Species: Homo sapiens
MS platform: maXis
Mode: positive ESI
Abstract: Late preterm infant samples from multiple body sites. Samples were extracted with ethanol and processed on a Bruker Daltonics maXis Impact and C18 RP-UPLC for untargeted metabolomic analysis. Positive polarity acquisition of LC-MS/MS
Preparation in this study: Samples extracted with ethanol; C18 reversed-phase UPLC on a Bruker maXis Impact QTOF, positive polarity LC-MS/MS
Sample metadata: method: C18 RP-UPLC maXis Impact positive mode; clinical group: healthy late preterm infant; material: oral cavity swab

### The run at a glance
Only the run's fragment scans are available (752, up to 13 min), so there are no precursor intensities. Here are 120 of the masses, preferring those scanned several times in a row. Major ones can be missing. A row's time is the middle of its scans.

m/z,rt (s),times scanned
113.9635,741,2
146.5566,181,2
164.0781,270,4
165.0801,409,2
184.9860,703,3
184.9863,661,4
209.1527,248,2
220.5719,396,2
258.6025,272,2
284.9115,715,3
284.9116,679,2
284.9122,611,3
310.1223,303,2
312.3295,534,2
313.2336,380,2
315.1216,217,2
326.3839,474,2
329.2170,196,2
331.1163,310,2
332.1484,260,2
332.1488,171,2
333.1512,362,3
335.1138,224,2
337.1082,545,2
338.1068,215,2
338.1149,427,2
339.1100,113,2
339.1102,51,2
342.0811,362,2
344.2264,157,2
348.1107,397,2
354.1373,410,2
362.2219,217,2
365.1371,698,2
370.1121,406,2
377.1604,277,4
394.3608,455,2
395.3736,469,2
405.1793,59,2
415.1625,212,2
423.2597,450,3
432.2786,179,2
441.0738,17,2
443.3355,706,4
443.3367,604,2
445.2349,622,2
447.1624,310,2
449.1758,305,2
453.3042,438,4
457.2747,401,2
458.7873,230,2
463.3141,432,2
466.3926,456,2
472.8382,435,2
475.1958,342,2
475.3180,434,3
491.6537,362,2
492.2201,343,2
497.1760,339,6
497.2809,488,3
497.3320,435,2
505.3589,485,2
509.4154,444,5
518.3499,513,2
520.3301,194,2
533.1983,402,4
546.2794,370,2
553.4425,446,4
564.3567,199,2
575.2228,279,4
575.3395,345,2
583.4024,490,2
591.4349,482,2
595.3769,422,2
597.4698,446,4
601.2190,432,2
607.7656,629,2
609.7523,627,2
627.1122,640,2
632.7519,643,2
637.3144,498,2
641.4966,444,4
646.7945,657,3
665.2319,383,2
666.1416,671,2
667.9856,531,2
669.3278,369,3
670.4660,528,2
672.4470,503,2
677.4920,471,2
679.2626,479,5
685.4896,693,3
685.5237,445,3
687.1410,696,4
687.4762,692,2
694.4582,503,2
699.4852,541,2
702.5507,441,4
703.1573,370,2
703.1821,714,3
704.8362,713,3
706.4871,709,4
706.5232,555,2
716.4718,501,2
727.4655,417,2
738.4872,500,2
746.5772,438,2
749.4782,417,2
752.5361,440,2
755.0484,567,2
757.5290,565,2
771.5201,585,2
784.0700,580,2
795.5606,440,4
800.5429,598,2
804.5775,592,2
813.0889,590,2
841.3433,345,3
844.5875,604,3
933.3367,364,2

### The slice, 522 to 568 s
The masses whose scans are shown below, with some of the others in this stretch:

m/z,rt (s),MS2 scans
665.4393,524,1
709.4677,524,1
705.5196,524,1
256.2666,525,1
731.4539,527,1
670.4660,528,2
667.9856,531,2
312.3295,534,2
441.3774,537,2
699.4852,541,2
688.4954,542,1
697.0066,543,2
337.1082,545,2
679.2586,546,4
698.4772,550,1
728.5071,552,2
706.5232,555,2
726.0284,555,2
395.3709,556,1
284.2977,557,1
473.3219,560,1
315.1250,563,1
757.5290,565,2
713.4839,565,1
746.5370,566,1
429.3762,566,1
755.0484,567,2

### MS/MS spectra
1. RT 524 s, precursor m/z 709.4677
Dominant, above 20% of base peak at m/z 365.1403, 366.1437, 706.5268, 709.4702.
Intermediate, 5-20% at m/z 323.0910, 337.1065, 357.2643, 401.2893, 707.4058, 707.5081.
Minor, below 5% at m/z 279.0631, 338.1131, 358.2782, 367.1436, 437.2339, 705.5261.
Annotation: Tentative formulas, best first: C43H65O8+, score 0.11.

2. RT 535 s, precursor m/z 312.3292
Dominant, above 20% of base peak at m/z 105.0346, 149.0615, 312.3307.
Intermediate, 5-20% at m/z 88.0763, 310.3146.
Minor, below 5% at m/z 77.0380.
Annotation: Composition C20H42NO+; not identified further. This scan alone may not settle the call.

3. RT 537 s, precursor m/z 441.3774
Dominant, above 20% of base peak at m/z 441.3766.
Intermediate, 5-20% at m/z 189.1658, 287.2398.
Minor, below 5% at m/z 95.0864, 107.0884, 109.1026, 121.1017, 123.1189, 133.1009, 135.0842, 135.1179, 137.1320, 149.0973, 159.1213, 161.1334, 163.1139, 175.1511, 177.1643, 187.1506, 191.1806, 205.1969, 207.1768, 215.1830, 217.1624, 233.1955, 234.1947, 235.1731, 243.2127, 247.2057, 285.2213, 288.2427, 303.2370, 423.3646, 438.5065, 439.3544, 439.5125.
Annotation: [M+H]+ of C30H48O2, probably 11-oxo-alpha-amyrin, CC1CCC2(C)CCC3(C)C(=CC(=O)C4C5(C)CCC(O)C(C)(C)C5CCC43C)C2C1C.
Ranked candidates for C30H48O2 [M+H]+: 11-oxo-alpha-amyrin, CC1CCC2(C)CCC3(C)C(=CC(=O)C4C5(C)CCC(O)C(C)(C)C5CCC43C)C2C1C: 71%; 11-oxo-beta-amyrin, CC1(C)CCC2(C)CCC3(C)C(=CC(=O)C4C5(C)CCC(O)C(C)(C)C5CCC43C)C2C1: 16%; not listed: 13%
Peak formulas, by exact mass: m/z 441.3766 C30H49O2+ precursor; m/z 423.3646 C30H47O+ loss of H2O; m/z 287.2398 C20H31O+ loss of C10H18O; m/z 285.2213 C20H29O+ loss of C10H20O; m/z 247.2057 C17H27O+ loss of C13H22O; m/z 243.2127 C18H27+ loss of C12H22O2; m/z 207.1768 C14H23O+; m/z 205.1969 C15H25+; m/z 191.1806 C14H23+; m/z 189.1658 C14H21+; m/z 187.1506 C14H19+; m/z 177.1643 C13H21+; m/z 163.1139 C11H15O+; m/z 161.1334 C12H17+; m/z 149.0973 C10H13O+; m/z 137.1320 C10H17+; m/z 135.1179 C10H15+; m/z 133.1009 C10H13+; m/z 123.1189 C9H15+; m/z 121.1017 C9H13+; m/z 109.1026 C8H13+; m/z 95.0864 C7H11+

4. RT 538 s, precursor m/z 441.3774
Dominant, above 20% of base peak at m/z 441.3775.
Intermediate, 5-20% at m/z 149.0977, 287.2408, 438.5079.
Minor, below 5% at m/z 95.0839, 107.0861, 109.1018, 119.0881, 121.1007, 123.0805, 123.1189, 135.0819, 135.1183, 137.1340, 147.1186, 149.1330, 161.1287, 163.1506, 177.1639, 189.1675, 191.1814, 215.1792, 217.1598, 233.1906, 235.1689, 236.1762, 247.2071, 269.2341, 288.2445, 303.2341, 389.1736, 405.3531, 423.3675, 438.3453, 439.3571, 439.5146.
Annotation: C30H49O2+; most likely C30H48O2 as [M+H]+. No structure assigned.
Ranked candidates for C30H48O2 [M+H]+: 11-oxo-alpha-amyrin, CC1CCC2(C)CCC3(C)C(=CC(=O)C4C5(C)CCC(O)C(C)(C)C5CCC43C)C2C1C: 29%; 11-oxo-beta-amyrin, CC1(C)CCC2(C)CCC3(C)C(=CC(=O)C4C5(C)CCC(O)C(C)(C)C5CCC43C)C2C1: 20%; not listed: 51%
Peak formulas, by exact mass: m/z 441.3775 C30H49O2+ precursor; m/z 423.3675 C30H47O+ loss of H2O; m/z 405.3531 C30H45+ loss of 2 H2O; m/z 303.2341 C20H31O2+ loss of C10H18; m/z 287.2408 C20H31O+ loss of C10H18O; m/z 247.2071 C17H27O+ loss of C13H22O; m/z 235.1689 C15H23O2+; m/z 233.1906 C16H25O+; m/z 217.1598 C15H21O+; m/z 215.1792 C16H23+; m/z 191.1814 C14H23+; m/z 177.1639 C13H21+; m/z 149.1330 C11H17+; m/z 149.0977 C10H13O+; m/z 147.1186 C11H15+; m/z 137.1340 C10H17+; m/z 135.1183 C10H15+; m/z 135.0819 C9H11O+; m/z 123.1189 C9H15+; m/z 123.0805 C8H11O+; m/z 121.1007 C9H13+; m/z 109.1018 C8H13+; m/z 107.0861 C8H11+; m/z 95.0839 C7H11+

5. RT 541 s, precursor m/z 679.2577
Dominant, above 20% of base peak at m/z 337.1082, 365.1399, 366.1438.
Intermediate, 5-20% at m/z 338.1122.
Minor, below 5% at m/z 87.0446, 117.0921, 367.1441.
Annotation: Tentative formulas, best first: C31H44NaO15+, score 0.14.

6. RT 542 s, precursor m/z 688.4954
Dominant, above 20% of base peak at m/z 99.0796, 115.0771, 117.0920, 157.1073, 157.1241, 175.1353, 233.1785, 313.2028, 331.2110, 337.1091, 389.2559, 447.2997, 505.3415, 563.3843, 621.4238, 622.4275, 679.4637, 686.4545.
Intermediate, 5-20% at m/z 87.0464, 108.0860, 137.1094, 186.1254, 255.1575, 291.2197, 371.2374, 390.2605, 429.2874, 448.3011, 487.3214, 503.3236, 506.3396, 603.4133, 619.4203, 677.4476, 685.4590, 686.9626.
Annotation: Best ion formula, uncertain: C37H70NO10+. Another ion of the same compound would help confirm this.
Peak formulas, by exact mass: m/z 603.4133 C32H59O10+ loss of C5H11N; m/z 563.3843 C29H55O10+ loss of C8H15N; m/z 505.3415 C26H49O9+ loss of C11H21NO; m/z 503.3236 C26H47O9+ loss of C11H23NO; m/z 447.2997 C23H43O8+; m/z 429.2874 C23H41O7+; m/z 389.2559 C20H37O7+; m/z 371.2374 C27H31O+; m/z 331.2110 C17H31O6+; m/z 313.2028 C17H29O5+; m/z 255.1575 C14H23O4+; m/z 157.1241 C9H17O2+; m/z 117.0920 C6H13O2+; m/z 115.0771 C6H11O2+; m/z 99.0796 C6H11O+

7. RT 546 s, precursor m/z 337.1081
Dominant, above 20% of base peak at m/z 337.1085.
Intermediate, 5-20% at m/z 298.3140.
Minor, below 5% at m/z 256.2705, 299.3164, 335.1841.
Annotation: Best ion formula, uncertain: C18H18NaO5+. This scan alone may not settle the call.

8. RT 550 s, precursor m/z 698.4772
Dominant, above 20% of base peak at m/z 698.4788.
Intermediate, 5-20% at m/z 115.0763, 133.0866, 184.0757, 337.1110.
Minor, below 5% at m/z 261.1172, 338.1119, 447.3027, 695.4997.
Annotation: A weak lead: PC 30:4, C38H68NO8P, [M+H]+.
Peak formulas, by exact mass: m/z 698.4788 C38H69NO8P+ precursor; m/z 447.3027 C27H44O3P+; m/z 115.0763 C6H11O2+

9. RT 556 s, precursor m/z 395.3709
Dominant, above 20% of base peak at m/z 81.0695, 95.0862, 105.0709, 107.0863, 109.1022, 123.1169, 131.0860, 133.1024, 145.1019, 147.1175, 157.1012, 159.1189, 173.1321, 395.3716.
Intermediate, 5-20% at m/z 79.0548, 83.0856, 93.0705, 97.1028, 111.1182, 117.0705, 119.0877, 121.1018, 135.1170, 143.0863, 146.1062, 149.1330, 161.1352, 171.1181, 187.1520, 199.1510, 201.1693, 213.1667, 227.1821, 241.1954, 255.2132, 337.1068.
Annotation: C29H47+; most likely C29H50O2 as [M+H-2H2O]+. No structure assigned. Likely class: Steroids and steroid derivatives.
Peak formulas, by exact mass: m/z 395.3716 C29H47+ precursor; m/z 255.2132 C19H27+ loss of C10H20; m/z 241.1954 C18H25+ loss of C11H22; m/z 227.1821 C17H23+ loss of C12H24; m/z 213.1667 C16H21+ loss of C13H26; m/z 173.1321 C13H17+; m/z 171.1181 C13H15+; m/z 159.1189 C12H15+; m/z 157.1012 C12H13+; m/z 149.1330 C11H17+; m/z 147.1175 C11H15+; m/z 145.1019 C11H13+; m/z 143.0863 C11H11+; m/z 135.1170 C10H15+; m/z 133.1024 C10H13+; m/z 131.0860 C10H11+; m/z 123.1169 C9H15+; m/z 121.1018 C9H13+; m/z 117.0705 C9H9+; m/z 111.1182 C8H15+; m/z 109.1022 C8H13+; m/z 107.0863 C8H11+; m/z 105.0709 C8H9+; m/z 97.1028 C7H13+; m/z 95.0862 C7H11+; m/z 93.0705 C7H9+; m/z 83.0856 C6H11+; m/z 81.0695 C6H9+; m/z 79.0548 C6H7+

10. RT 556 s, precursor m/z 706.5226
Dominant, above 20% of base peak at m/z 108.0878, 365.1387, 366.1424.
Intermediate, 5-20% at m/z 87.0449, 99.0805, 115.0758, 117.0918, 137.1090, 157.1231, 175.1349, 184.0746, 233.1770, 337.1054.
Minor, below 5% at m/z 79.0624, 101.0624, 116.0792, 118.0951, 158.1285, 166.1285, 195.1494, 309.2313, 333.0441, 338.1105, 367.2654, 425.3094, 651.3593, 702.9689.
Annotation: Low-mass fragments fit 137.1090 C8H13N2+, 87.0449 C4H7O2+.

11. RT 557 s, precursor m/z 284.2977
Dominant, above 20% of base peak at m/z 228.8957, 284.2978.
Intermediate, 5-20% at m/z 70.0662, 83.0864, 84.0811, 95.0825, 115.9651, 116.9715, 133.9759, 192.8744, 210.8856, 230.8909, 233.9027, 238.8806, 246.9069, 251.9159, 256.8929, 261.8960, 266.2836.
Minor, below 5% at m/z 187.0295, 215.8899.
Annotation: C18H38NO+; most likely C18H37NO as [M+H]+. No structure assigned.

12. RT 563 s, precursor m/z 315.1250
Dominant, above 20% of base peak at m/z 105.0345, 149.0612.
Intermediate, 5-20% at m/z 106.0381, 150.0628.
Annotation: [M+H]+ of C18H18O5; probably Diethylene glycol dibenzoate, O=C(OCCOCCOC(=O)c1ccccc1)c1ccccc1 or a near isomer.
Ranked candidates for C18H18O5 [M+H]+: Diethylene glycol dibenzoate, O=C(OCCOCCOC(=O)c1ccccc1)c1ccccc1: 45%; not listed: 55%
Peak formulas, by exact mass: m/z 149.0612 C9H9O2+ loss of C9H10O3; m/z 105.0345 C7H5O+

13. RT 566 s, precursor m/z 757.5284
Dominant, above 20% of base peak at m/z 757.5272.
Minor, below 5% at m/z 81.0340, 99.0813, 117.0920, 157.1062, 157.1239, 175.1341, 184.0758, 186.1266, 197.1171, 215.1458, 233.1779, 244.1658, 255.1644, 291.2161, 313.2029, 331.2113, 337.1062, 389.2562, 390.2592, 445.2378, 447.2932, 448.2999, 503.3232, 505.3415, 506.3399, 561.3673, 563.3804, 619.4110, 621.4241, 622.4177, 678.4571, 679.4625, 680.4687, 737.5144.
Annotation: Best ion formula, uncertain: C42H75N2NaO6P+. Another ion of the same compound would help confirm this.
Peak formulas, by exact mass: m/z 757.5272 C42H75N2NaO6P+ precursor; m/z 447.2932 C20H45N2NaO5P+; m/z 244.1658 C14H23NNaO+; m/z 215.1458 C15H19O+; m/z 157.1239 C9H17O2+; m/z 117.0920 C6H13O2+; m/z 99.0813 C6H11O+; m/z 81.0340 C5H5O+

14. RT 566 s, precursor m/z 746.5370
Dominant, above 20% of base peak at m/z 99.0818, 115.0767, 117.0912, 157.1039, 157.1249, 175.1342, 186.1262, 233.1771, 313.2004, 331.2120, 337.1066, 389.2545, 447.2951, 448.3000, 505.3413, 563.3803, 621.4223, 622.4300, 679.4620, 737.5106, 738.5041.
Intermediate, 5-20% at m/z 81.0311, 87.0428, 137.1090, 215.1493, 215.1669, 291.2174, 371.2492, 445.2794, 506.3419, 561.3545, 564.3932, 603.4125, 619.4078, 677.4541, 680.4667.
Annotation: Low-mass fragments fit 137.1090 C8H13N2+, 87.0428 C4H7O2+.

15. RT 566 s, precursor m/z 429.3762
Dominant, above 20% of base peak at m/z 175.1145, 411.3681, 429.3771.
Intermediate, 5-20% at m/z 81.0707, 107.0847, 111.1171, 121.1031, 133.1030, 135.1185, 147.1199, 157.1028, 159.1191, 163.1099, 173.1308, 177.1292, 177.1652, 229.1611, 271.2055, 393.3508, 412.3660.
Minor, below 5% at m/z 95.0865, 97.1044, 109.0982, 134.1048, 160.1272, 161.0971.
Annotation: C29H49O2+; most likely C29H48O2 as [M+H]+. No structure assigned.
Ranked candidates for C29H48O2 [M+H]+: CCC(CCC(C)C1CCC2C3C(=O)C=C4CC(O)CCC4(C)C3CCC12C)C(C)C: 28%; CCC(CCC(C)C1CCC2C3C(C=O)=C4CC(O)CCC4(C)C3CCC12C)C(C)C: 4%; 6alpha-hydroxystigmast-4-en-3-one, CCC(CCC(C)C1CCC2C3CC(O)C4=CC(=O)CCC4(C)C3CCC12C)C(C)C: 3%; not listed: 65%
Peak formulas, by exact mass: m/z 429.3771 C29H49O2+ precursor; m/z 393.3508 C29H45+ loss of 2 H2O; m/z 271.2055 C19H27O+ loss of C10H22O; m/z 229.1611 C16H21O+; m/z 177.1652 C13H21+; m/z 177.1292 C12H17O+; m/z 173.1308 C13H17+; m/z 161.0971 C11H13O+; m/z 157.1028 C12H13+; m/z 135.1185 C10H15+; m/z 133.1030 C10H13+; m/z 121.1031 C9H13+; m/z 111.1171 C8H15+; m/z 107.0847 C8H11+; m/z 95.0865 C7H11+; m/z 81.0707 C6H9+

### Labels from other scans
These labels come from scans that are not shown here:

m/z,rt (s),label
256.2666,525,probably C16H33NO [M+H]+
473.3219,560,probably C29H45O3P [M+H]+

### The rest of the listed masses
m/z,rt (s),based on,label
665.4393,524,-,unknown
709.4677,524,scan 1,unknown
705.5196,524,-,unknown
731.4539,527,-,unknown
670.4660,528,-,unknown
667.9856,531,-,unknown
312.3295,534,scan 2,probably C20H42NO+
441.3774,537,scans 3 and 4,"likely 11-oxo-alpha-amyrin, C30H48O2 [M+H]+"
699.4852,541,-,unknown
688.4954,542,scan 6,tentatively C37H70NO10+
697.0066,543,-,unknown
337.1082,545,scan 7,tentatively C18H18NaO5+
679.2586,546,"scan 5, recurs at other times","unknown (perhaps background, or a peak's tail)"
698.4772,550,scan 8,"tentatively PC 30:4, C38H68NO8P [M+H]+"
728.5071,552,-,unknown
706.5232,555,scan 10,unknown
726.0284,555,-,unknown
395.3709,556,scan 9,probably C29H50O2 [M+H-2H2O]+
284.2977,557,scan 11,probably C18H37NO [M+H]+
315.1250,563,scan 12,"likely Diethylene glycol dibenzoate or an isomer, C18H18O5 [M+H]+, usually a lab contaminant"
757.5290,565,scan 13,tentatively C42H75N2NaO6P+
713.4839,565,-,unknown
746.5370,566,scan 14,unknown
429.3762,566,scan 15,probably C29H48O2 [M+H]+
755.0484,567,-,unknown